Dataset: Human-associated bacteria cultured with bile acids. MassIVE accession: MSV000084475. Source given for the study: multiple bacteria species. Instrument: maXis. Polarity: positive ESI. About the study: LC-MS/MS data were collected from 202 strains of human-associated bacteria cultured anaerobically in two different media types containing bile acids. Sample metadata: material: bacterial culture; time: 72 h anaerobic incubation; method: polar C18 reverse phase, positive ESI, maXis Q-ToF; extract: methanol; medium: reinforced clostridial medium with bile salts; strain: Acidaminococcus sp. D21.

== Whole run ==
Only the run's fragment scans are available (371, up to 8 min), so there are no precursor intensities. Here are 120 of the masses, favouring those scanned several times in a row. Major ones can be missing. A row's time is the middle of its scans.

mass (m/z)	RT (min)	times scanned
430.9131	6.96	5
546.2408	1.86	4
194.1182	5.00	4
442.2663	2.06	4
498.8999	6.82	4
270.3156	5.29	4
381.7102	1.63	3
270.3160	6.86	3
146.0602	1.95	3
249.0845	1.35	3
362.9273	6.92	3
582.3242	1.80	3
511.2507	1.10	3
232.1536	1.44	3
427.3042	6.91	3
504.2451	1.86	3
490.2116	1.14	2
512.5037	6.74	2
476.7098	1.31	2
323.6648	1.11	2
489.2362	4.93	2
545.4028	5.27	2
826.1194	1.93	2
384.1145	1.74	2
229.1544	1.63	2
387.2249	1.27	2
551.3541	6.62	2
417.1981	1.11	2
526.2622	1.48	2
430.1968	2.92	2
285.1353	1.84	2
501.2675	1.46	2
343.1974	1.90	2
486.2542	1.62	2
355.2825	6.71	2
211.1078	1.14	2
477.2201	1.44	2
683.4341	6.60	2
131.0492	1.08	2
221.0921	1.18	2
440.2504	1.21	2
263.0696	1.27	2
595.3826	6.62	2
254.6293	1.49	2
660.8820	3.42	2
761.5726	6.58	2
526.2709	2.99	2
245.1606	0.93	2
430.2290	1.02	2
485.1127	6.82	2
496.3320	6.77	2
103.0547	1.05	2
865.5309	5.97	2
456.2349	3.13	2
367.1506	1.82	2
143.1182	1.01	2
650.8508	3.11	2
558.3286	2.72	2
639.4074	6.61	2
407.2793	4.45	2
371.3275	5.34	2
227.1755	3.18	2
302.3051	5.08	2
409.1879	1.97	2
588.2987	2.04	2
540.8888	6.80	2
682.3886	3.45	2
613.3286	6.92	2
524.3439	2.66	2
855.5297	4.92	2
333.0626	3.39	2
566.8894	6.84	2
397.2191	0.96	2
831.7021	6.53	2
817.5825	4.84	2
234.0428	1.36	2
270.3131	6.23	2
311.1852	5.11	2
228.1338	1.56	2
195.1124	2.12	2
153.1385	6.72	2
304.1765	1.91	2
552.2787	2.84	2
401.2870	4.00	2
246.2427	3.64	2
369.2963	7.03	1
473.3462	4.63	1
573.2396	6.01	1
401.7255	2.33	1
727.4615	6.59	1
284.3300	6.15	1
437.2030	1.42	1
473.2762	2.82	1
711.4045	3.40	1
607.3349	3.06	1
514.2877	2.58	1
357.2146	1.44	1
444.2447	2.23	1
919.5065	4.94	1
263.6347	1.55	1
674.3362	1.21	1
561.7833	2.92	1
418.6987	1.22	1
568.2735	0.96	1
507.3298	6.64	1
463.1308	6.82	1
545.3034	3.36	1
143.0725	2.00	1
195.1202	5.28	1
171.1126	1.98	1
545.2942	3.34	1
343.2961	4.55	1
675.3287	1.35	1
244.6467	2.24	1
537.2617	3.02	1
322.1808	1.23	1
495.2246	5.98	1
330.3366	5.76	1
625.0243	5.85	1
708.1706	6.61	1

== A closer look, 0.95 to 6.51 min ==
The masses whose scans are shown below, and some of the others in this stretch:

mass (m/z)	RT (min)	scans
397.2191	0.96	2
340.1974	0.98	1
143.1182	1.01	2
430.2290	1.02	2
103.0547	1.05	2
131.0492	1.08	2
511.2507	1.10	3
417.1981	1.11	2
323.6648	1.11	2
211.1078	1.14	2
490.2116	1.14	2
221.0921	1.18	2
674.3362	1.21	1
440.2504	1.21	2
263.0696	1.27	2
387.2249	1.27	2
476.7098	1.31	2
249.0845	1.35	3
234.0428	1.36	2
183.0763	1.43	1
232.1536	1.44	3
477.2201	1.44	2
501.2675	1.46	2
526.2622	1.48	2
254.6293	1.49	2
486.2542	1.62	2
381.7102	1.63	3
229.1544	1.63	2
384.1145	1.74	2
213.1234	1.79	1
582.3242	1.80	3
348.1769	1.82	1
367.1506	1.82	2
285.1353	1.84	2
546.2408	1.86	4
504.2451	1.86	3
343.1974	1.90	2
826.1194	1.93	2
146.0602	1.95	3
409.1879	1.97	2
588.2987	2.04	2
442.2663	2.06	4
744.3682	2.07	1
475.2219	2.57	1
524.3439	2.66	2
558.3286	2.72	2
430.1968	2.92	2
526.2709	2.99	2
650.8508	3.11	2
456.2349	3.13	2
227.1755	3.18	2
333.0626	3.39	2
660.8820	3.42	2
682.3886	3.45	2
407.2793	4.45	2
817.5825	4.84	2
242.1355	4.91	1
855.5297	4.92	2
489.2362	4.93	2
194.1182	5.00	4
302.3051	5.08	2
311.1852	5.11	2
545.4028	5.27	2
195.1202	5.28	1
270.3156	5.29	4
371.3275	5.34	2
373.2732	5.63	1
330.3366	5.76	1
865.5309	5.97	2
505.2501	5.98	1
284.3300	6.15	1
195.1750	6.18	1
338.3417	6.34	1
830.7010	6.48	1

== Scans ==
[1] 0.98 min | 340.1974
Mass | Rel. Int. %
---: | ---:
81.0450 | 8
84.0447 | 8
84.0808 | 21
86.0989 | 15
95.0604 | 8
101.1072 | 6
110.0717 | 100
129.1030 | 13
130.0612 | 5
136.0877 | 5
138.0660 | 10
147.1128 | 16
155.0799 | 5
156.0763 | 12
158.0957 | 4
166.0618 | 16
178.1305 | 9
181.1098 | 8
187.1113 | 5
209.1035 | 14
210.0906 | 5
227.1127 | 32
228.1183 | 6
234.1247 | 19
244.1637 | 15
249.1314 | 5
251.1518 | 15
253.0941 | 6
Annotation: Likely formula C15H25N5O4 ([M+H]+, ion C15H26N5O4+). Estimated probability 0.92. Likely class: Polypeptides.
Assigned peaks:
81.0450 = C4H5N2+
84.0447 = C4H6NO+
84.0808 = C5H10N+
95.0604 = C5H7N2+
101.1072 = C5H13N2+
110.0717 = C5H8N3+
129.1030 = C6H13N2O+
130.0612 = C4H8N3O2+
136.0877 = C7H10N3+
138.0660 = C6H8N3O+
147.1128 = C6H15N2O2+
156.0763 = C6H10N3O2+
158.0957 = C11H12N+
166.0618 = C7H8N3O2+
178.1305 = C5H16N5O2+
209.1035 = C9H13N4O2+
227.1127 = C9H15N4O3+
234.1247 = C12H16N3O2+
253.0941 = C10H13N4O4+ (loss of C5H13N)
Structure candidates for C15H25N5O4 [M+H]+, most likely first:
46% CCC(C)C(N)C(=O)NC(Cc1cnc[nH]1)C(=O)NC(C)C(=O)O
4% CC(C)CC(N)C(=O)NC(Cc1cnc[nH]1)C(=O)NC(C)C(=O)O
50% not listed

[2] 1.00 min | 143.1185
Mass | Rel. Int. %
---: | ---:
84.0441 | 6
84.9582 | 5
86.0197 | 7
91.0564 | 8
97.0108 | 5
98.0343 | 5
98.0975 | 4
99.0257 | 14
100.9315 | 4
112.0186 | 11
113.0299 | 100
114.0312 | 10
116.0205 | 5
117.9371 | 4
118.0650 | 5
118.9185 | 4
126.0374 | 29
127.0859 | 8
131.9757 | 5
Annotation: Tentative composition C7H15N2O+. Much of the strong signal is not assigned to this ion.

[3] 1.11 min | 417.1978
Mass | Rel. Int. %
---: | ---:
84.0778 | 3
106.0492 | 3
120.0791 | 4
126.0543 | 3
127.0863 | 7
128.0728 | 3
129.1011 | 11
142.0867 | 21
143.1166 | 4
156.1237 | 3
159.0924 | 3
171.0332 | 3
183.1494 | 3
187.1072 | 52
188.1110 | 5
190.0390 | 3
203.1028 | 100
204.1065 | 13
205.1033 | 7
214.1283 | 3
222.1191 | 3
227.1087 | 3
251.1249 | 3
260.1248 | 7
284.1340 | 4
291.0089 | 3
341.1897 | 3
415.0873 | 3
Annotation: Likely formula C17H28N4O8 ([M+H]+, ion C17H29N4O8+). Estimated probability 0.92. Likely class: Polypeptides.
Assigned peaks:
127.0863 = C6H11N2O+
142.0867 = C7H12NO2+
187.1072 = C8H15N2O3+
203.1028 = C8H15N2O4+
260.1248 = C10H18N3O5+
Structure candidates for C17H28N4O8 [M+H]+, most likely first:
16% CC(C)C(NC(=O)C(N)CC(=O)O)C(=O)N1CCCC1C(=O)NC(CO)C(=O)O (in silico)
84% not listed

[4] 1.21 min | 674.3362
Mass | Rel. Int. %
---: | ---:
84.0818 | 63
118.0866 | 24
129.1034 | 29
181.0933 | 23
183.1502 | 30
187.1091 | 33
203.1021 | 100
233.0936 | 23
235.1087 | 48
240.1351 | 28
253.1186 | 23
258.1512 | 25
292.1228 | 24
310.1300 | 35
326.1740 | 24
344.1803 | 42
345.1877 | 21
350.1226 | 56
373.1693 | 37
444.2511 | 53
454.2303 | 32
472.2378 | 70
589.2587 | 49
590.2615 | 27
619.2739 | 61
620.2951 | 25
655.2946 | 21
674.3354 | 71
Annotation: By mass alone: 118.0866 C5H12NO2+. No confident formula. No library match.

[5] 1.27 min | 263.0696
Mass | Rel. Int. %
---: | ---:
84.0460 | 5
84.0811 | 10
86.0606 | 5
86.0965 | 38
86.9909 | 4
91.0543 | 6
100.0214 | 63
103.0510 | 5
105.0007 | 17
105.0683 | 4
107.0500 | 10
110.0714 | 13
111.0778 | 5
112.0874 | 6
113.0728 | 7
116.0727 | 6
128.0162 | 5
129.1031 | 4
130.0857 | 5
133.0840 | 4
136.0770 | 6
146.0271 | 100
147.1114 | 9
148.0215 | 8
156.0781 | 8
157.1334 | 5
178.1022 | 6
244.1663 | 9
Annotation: Tentative composition C9H15N2O5S+. This spectrum alone may not be enough to confirm it. Estimated probability 0.58.
Assigned peaks:
84.0811 = C5H10N+
86.0606 = C4H8NO+
86.0965 = C5H12N+
86.9909 = C3H3OS+
91.0543 = C7H7+
100.0214 = C4H6NS+
103.0510 = C3H7N2O2+
105.0007 = C3H5O2S+
107.0500 = C7H7O+
128.0162 = C5H6NOS+
129.1031 = C6H13N2O+
130.0857 = C6H12NO2+
146.0271 = C5H8NO2S+
148.0215 = C8H6NS+

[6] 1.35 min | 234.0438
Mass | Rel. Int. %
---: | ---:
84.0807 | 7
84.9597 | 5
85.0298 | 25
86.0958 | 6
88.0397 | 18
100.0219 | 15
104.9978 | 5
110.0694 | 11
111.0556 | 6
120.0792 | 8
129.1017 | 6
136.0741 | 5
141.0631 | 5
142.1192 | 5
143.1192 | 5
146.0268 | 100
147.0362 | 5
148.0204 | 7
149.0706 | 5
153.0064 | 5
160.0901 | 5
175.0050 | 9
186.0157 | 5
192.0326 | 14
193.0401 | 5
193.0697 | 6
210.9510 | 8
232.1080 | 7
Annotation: Tentative composition C8H12NO5S+. Estimated probability 0.80.
Assigned peaks:
84.0807 = C5H10N+
86.0958 = C5H12N+
88.0397 = C3H6NO2+
100.0219 = C4H6NS+
146.0268 = C5H8NO2S+ (loss of C3H4O3)
175.0050 = C6H7O4S+ (loss of C2H5NO)
192.0326 = C6H10NO4S+ (loss of C2H2O)

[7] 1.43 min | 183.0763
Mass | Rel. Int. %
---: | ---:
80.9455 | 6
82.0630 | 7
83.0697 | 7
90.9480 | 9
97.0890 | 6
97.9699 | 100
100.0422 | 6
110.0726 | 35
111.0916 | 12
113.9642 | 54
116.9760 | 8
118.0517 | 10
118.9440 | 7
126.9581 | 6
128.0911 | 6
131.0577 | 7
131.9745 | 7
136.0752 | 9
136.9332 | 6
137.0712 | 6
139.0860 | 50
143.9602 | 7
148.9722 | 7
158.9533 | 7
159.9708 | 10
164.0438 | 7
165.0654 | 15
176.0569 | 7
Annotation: Likely formula C8H10N2O3 ([M+H]+, ion C8H11N2O3+). Much of the strong signal is not assigned to this ion.

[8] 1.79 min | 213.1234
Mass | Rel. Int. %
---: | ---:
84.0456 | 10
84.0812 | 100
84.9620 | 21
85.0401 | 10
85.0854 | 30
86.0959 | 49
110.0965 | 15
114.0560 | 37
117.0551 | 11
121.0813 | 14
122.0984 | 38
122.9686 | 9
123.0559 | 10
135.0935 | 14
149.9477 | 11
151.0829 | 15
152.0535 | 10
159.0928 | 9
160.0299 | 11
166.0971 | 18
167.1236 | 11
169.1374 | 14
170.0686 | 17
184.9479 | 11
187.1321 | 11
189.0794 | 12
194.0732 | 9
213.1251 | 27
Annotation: Likely formula C10H16N2O3 ([M+H]+, ion C10H17N2O3+).

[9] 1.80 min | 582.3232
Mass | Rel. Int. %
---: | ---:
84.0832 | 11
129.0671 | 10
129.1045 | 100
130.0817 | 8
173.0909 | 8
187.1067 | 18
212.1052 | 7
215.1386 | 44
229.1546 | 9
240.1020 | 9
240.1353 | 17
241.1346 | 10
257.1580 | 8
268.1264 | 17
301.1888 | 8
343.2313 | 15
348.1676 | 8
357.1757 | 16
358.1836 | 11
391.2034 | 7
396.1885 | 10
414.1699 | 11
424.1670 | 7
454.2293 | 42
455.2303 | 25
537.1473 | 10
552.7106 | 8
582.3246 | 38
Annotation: Likely formula C26H43N7O8 ([M+H]+, ion C26H44N7O8+). Estimated probability 0.79.
Assigned peaks:
215.1386 = C10H19N2O3+
229.1546 = C11H21N2O3+
240.1020 = C15H14NO2+
241.1346 = C15H17N2O+
257.1580 = C6H21N6O5+
343.2313 = C11H31N6O6+
348.1676 = C16H22N5O4+
357.1757 = C15H25N4O6+
358.1836 = C13H24N7O5+
396.1885 = C17H26N5O6+
454.2293 = C20H32N5O7+
455.2303 = C24H31N4O5+
582.3246 = C26H44N7O8+ precursor
Structure candidates for C26H43N7O8 [M+H]+, most likely first:
14% CC(C)C(NC(=O)C1CCCN1C(=O)C(CCCCN)NC(=O)C(CCC(N)=O)NC(=O)C1CCC(=O)N1)C(=O)O (in silico)
86% not listed

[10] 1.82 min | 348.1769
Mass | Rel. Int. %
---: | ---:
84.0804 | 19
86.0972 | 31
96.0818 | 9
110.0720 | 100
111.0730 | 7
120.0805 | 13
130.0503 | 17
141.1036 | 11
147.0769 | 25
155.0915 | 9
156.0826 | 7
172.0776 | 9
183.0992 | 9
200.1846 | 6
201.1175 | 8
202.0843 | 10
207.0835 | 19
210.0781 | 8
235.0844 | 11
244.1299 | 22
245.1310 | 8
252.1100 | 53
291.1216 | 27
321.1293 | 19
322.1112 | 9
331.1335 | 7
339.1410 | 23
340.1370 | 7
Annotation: Tentative composition C14H26N3O7+. This scan alone may not settle the call. Estimated probability 0.76.
Assigned peaks:
84.0804 = C5H10N+
86.0972 = C5H12N+
110.0720 = C5H8N3+
120.0805 = C8H10N+
130.0503 = C5H8NO3+
147.0769 = C5H11N2O3+
235.0844 = C12H13NO4+•
244.1299 = C10H18N3O4+
252.1100 = C12H16N2O4+•

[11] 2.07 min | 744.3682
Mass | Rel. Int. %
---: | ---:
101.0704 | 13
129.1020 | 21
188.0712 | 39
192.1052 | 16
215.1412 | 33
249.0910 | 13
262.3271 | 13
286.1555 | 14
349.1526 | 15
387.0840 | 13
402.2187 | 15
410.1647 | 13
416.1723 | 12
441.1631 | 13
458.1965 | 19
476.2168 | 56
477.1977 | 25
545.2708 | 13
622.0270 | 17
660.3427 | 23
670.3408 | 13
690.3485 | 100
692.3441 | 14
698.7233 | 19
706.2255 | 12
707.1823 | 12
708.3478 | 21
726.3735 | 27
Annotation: Ion C40H48F2N7O5+; neutral C40H47F2N7O5, RDBE 20; structure open.
Assigned peaks:
101.0704 = C4H9N2O+
129.1020 = C6H13N2O+
192.1052 = C6H12F2N5+
215.1412 = C8H16FN6+
670.3408 = C38H45FN5O5+ (loss of C2H3FN2)
690.3485 = C38H46F2N5O5+ (loss of C2H2N2)
692.3441 = C40H45FN6O4+•
708.3478 = C40H44F2N7O3+ (loss of 2 H2O)

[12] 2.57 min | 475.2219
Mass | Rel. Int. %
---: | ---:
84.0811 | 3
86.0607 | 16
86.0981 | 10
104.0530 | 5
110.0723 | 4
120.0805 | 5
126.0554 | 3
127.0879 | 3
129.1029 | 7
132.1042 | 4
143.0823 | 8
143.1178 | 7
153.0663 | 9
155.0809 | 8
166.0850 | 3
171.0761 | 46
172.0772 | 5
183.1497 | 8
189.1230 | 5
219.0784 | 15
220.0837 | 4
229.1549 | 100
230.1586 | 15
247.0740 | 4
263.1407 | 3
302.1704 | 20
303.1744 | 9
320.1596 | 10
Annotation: Likely formula C20H34N4O7S ([M+H]+, ion C20H35N4O7S+). Estimated probability 0.98.
Assigned peaks:
86.0607 = C4H8NO+
104.0530 = C4H10NS+
120.0805 = C8H10N+
129.1029 = C6H13N2O+
143.0823 = C6H11N2O2+
143.1178 = C7H15N2O+
153.0663 = C7H9N2O2+
155.0809 = C7H11N2O2+
171.0761 = C7H11N2O3+
183.1497 = C10H19N2O+
189.1230 = C8H17N2O3+
229.1549 = C11H21N2O3+
302.1704 = C13H24N3O5+
320.1596 = C16H22N3O4+

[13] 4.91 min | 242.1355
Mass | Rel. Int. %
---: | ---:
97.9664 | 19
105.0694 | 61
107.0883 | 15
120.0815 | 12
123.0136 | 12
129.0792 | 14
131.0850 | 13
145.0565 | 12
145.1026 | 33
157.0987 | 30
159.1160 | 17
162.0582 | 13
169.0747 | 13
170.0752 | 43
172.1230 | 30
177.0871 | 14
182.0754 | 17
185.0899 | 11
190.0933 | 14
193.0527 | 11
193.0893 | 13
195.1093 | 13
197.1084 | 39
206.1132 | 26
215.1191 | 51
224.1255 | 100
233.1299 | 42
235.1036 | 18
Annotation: Neutral losses: H2O to 224.1255, 2 H2O to 206.1132. No confident formula. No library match.

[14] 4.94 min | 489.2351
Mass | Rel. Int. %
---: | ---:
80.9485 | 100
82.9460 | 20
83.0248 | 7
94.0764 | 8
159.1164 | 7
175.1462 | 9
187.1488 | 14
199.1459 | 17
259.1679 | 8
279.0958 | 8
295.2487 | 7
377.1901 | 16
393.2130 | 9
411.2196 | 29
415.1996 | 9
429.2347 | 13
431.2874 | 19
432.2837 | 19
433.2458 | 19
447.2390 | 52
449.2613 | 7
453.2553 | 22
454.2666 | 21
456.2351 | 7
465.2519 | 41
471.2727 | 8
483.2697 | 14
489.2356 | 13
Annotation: By mass alone: 159.1164 C12H15+, 83.0248 C3H3N2O+. No confident formula. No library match.

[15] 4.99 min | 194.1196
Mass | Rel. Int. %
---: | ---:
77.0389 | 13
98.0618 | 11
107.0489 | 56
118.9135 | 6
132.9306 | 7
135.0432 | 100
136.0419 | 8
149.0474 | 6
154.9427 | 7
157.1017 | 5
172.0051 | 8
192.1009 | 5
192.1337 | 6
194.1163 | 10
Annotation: Tentative composition C11H16NO2+. Estimated probability 0.79.
Assigned peaks:
77.0389 = C6H5+
107.0489 = C7H7O+ (loss of C4H9NO)
135.0432 = C8H7O2+ (loss of C3H9N)
194.1163 = C11H16NO2+ precursor

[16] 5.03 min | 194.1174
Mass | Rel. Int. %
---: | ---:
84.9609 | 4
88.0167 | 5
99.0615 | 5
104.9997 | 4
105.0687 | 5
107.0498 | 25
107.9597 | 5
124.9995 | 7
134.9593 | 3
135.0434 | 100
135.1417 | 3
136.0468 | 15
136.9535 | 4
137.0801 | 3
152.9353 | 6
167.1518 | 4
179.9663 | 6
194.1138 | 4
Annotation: The ion is C11H16NO2+. This scan alone may not settle the call. Estimated probability 0.97.
Assigned peaks:
107.0498 = C7H7O+ (loss of C4H9NO)
135.0434 = C8H7O2+ (loss of C3H9N)

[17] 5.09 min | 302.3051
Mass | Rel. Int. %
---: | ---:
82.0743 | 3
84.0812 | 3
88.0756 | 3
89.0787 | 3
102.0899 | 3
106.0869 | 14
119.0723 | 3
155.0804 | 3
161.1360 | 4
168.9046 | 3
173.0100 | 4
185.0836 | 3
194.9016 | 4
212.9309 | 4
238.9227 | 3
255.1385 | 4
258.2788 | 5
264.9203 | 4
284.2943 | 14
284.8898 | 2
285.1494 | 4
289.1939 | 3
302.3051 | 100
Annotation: Likely formula C18H39NO2 ([M+H]+, ion C18H40NO2+).

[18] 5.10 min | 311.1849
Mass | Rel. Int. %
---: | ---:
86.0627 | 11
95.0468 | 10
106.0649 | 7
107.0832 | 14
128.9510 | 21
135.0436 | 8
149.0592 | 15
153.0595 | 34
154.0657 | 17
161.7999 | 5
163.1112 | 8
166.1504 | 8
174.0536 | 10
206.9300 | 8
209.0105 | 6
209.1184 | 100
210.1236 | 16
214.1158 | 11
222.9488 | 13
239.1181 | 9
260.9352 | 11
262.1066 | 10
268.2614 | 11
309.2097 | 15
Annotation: The ion is C17H27O5+. This scan alone may not settle the call. Much of the strong signal is not assigned to this ion.

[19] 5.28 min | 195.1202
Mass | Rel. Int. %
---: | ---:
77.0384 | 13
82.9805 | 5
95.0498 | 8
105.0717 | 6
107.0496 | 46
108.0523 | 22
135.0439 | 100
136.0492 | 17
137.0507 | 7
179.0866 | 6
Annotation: The ion is C11H16NO2+. The selected precursor is its M+1 isotope peak. Estimated probability 0.95.

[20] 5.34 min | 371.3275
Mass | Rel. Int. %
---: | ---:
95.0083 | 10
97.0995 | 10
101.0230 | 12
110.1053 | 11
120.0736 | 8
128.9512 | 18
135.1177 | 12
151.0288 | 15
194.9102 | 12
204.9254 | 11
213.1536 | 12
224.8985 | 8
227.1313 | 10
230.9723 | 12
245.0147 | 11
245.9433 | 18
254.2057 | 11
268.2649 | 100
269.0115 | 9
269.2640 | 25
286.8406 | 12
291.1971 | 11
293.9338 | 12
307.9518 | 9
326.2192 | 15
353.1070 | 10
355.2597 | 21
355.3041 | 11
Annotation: Tentative composition C21H43N2O3+. Much of the strong signal is not assigned to this ion.

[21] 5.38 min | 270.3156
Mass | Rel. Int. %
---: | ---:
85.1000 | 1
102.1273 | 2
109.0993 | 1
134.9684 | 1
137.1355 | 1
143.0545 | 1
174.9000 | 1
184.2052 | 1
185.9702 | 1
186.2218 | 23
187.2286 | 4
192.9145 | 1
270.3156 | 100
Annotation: The ion is C18H40N+. This scan alone may not settle the call. Estimated probability 0.97.
Assigned peaks:
102.1273 = C6H16N+
186.2218 = C12H28N+ (loss of C6H12)
270.3156 = C18H40N+ precursor

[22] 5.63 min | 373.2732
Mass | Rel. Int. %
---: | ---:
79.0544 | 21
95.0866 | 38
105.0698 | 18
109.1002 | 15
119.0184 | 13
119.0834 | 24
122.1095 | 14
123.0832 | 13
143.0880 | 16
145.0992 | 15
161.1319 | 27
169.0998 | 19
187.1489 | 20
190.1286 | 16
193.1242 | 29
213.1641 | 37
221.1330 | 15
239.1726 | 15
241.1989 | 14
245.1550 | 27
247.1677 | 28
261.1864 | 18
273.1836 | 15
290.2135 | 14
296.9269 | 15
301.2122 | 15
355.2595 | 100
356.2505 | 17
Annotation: The ion is C24H37O3+.

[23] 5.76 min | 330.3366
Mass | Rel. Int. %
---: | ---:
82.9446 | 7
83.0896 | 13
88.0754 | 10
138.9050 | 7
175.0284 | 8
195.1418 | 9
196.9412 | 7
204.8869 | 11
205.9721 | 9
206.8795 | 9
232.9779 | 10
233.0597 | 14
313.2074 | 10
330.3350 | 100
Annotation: Tentative composition C20H44NO2+. This scan alone may not settle the call.

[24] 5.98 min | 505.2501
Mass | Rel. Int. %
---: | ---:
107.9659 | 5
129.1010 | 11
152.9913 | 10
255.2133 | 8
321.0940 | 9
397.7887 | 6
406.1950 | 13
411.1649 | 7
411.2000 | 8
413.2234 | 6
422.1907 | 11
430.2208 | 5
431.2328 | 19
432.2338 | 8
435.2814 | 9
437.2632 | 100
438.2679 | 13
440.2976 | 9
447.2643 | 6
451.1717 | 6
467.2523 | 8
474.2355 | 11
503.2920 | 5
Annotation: Tentative composition C25H37N4O5S+. This scan alone may not settle the call. Much of the strong signal is not assigned to this ion.

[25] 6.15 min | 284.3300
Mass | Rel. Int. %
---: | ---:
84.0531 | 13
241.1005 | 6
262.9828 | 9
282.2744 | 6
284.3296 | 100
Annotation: Tentative composition C19H42N+. This scan alone may not settle the call.

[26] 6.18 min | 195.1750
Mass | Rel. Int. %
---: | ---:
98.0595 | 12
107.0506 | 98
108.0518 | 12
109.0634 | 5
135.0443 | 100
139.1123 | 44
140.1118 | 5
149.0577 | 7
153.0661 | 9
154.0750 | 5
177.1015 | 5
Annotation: The ion is C13H23O+. This scan alone may not settle the call.

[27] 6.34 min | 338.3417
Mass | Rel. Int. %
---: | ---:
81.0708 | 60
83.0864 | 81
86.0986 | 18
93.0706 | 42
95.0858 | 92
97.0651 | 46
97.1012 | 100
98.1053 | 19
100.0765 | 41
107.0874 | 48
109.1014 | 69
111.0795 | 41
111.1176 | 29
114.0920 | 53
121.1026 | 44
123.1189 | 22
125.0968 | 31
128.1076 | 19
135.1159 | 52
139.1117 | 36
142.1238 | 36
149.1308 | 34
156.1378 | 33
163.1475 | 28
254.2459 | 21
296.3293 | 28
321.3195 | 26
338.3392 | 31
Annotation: Likely formula C22H43NO ([M+H]+, ion C22H44NO+). Estimated probability 0.94. Likely class: Fatty Acyls.
Assigned peaks:
81.0708 = C6H9+
83.0864 = C6H11+
93.0706 = C7H9+
95.0858 = C7H11+
97.0651 = C6H9O+
97.1012 = C7H13+
100.0765 = C5H10NO+
109.1014 = C8H13+
111.0795 = C7H11O+
111.1176 = C8H15+
114.0920 = C6H12NO+
125.0968 = C8H13O+
128.1076 = C7H14NO+
135.1159 = C10H15+
139.1117 = C9H15O+
156.1378 = C9H18NO+
163.1475 = C12H19+
296.3293 = C20H42N+ (loss of C2H2O)
338.3392 = C22H44NO+ precursor

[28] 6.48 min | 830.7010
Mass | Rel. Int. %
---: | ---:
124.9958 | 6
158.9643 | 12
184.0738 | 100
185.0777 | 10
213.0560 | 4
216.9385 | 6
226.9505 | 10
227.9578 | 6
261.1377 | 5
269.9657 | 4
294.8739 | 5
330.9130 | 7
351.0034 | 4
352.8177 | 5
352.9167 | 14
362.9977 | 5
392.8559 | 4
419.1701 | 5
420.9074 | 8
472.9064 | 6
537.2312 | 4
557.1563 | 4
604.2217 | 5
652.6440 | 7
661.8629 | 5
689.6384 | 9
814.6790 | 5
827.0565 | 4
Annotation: Lipid: PC O-40:1 (C48H96NO7P, [M+H]+). Only the total of carbons and double bonds is known.
Assigned peaks:
184.0738 = C5H15NO4P+

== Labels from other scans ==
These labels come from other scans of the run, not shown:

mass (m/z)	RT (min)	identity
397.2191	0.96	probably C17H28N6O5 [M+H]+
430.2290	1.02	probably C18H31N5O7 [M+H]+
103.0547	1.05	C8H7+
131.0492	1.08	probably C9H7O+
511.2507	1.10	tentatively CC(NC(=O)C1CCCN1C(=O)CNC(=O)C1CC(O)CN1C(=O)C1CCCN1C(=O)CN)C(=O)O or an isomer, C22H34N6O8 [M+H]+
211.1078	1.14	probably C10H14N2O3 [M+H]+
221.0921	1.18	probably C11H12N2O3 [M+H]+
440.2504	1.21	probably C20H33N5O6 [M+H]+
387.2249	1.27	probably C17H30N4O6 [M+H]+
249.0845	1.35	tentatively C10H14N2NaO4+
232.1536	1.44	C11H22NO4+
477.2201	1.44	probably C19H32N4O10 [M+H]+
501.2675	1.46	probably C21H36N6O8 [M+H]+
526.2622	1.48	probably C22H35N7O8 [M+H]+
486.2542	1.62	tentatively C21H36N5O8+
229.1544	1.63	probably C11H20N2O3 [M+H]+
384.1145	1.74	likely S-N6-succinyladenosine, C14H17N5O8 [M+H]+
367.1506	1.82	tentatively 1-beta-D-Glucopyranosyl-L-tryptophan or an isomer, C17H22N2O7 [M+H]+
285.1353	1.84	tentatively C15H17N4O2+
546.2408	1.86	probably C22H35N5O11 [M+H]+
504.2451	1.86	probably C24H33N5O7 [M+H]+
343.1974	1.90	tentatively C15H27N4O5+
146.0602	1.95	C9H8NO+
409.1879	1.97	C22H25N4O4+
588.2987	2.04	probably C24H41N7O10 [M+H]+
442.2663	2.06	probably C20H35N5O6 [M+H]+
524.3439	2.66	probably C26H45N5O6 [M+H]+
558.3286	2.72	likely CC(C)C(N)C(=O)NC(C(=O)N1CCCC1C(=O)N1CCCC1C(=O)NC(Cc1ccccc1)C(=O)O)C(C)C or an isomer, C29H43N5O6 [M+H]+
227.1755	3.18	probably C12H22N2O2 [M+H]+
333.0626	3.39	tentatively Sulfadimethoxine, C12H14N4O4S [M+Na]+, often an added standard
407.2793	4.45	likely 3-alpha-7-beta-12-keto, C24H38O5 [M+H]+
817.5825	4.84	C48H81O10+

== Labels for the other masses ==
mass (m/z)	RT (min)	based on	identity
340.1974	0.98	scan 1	probably C15H25N5O4 [M+H]+
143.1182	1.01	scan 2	tentatively C7H15N2O+ (the spectrum may be mixed)
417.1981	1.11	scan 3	probably C17H28N4O8 [M+H]+
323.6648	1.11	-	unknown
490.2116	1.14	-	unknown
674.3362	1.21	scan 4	unknown
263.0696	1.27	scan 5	tentatively C9H15N2O5S+
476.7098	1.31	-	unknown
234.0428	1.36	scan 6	tentatively C8H12NO5S+
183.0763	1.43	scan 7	probably C8H10N2O3 [M+H]+ (the spectrum may be mixed)
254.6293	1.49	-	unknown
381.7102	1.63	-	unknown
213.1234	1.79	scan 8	probably C10H16N2O3 [M+H]+
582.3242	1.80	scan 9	probably C26H43N7O8 [M+H]+
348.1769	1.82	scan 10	tentatively C14H26N3O7+
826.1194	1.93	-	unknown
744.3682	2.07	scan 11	C40H48F2N7O5+
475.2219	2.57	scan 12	probably C20H34N4O7S [M+H]+
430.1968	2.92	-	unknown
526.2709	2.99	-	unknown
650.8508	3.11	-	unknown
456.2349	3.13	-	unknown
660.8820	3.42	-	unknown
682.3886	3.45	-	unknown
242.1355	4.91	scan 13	unknown
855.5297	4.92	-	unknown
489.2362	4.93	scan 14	unknown
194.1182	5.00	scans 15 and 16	tentatively C11H16NO2+
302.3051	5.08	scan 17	probably C18H39NO2 [M+H]+
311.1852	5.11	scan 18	probably C17H27O5+ (the spectrum may be mixed)
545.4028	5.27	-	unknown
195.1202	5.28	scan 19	perhaps an isotope peak of C11H16NO2+
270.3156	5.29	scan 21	probably C18H40N+
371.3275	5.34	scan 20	tentatively C21H43N2O3+ (the spectrum may be mixed)
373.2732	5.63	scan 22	probably C24H37O3+
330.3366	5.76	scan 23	tentatively C20H44NO2+
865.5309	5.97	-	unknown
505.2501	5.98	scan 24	tentatively C25H37N4O5S+ (the spectrum may be mixed)
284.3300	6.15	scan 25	tentatively C19H42N+
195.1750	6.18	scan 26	probably C13H23O+
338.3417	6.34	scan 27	probably C22H43NO [M+H]+
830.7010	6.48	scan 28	PC O-40:1, C48H96NO7P [M+H]+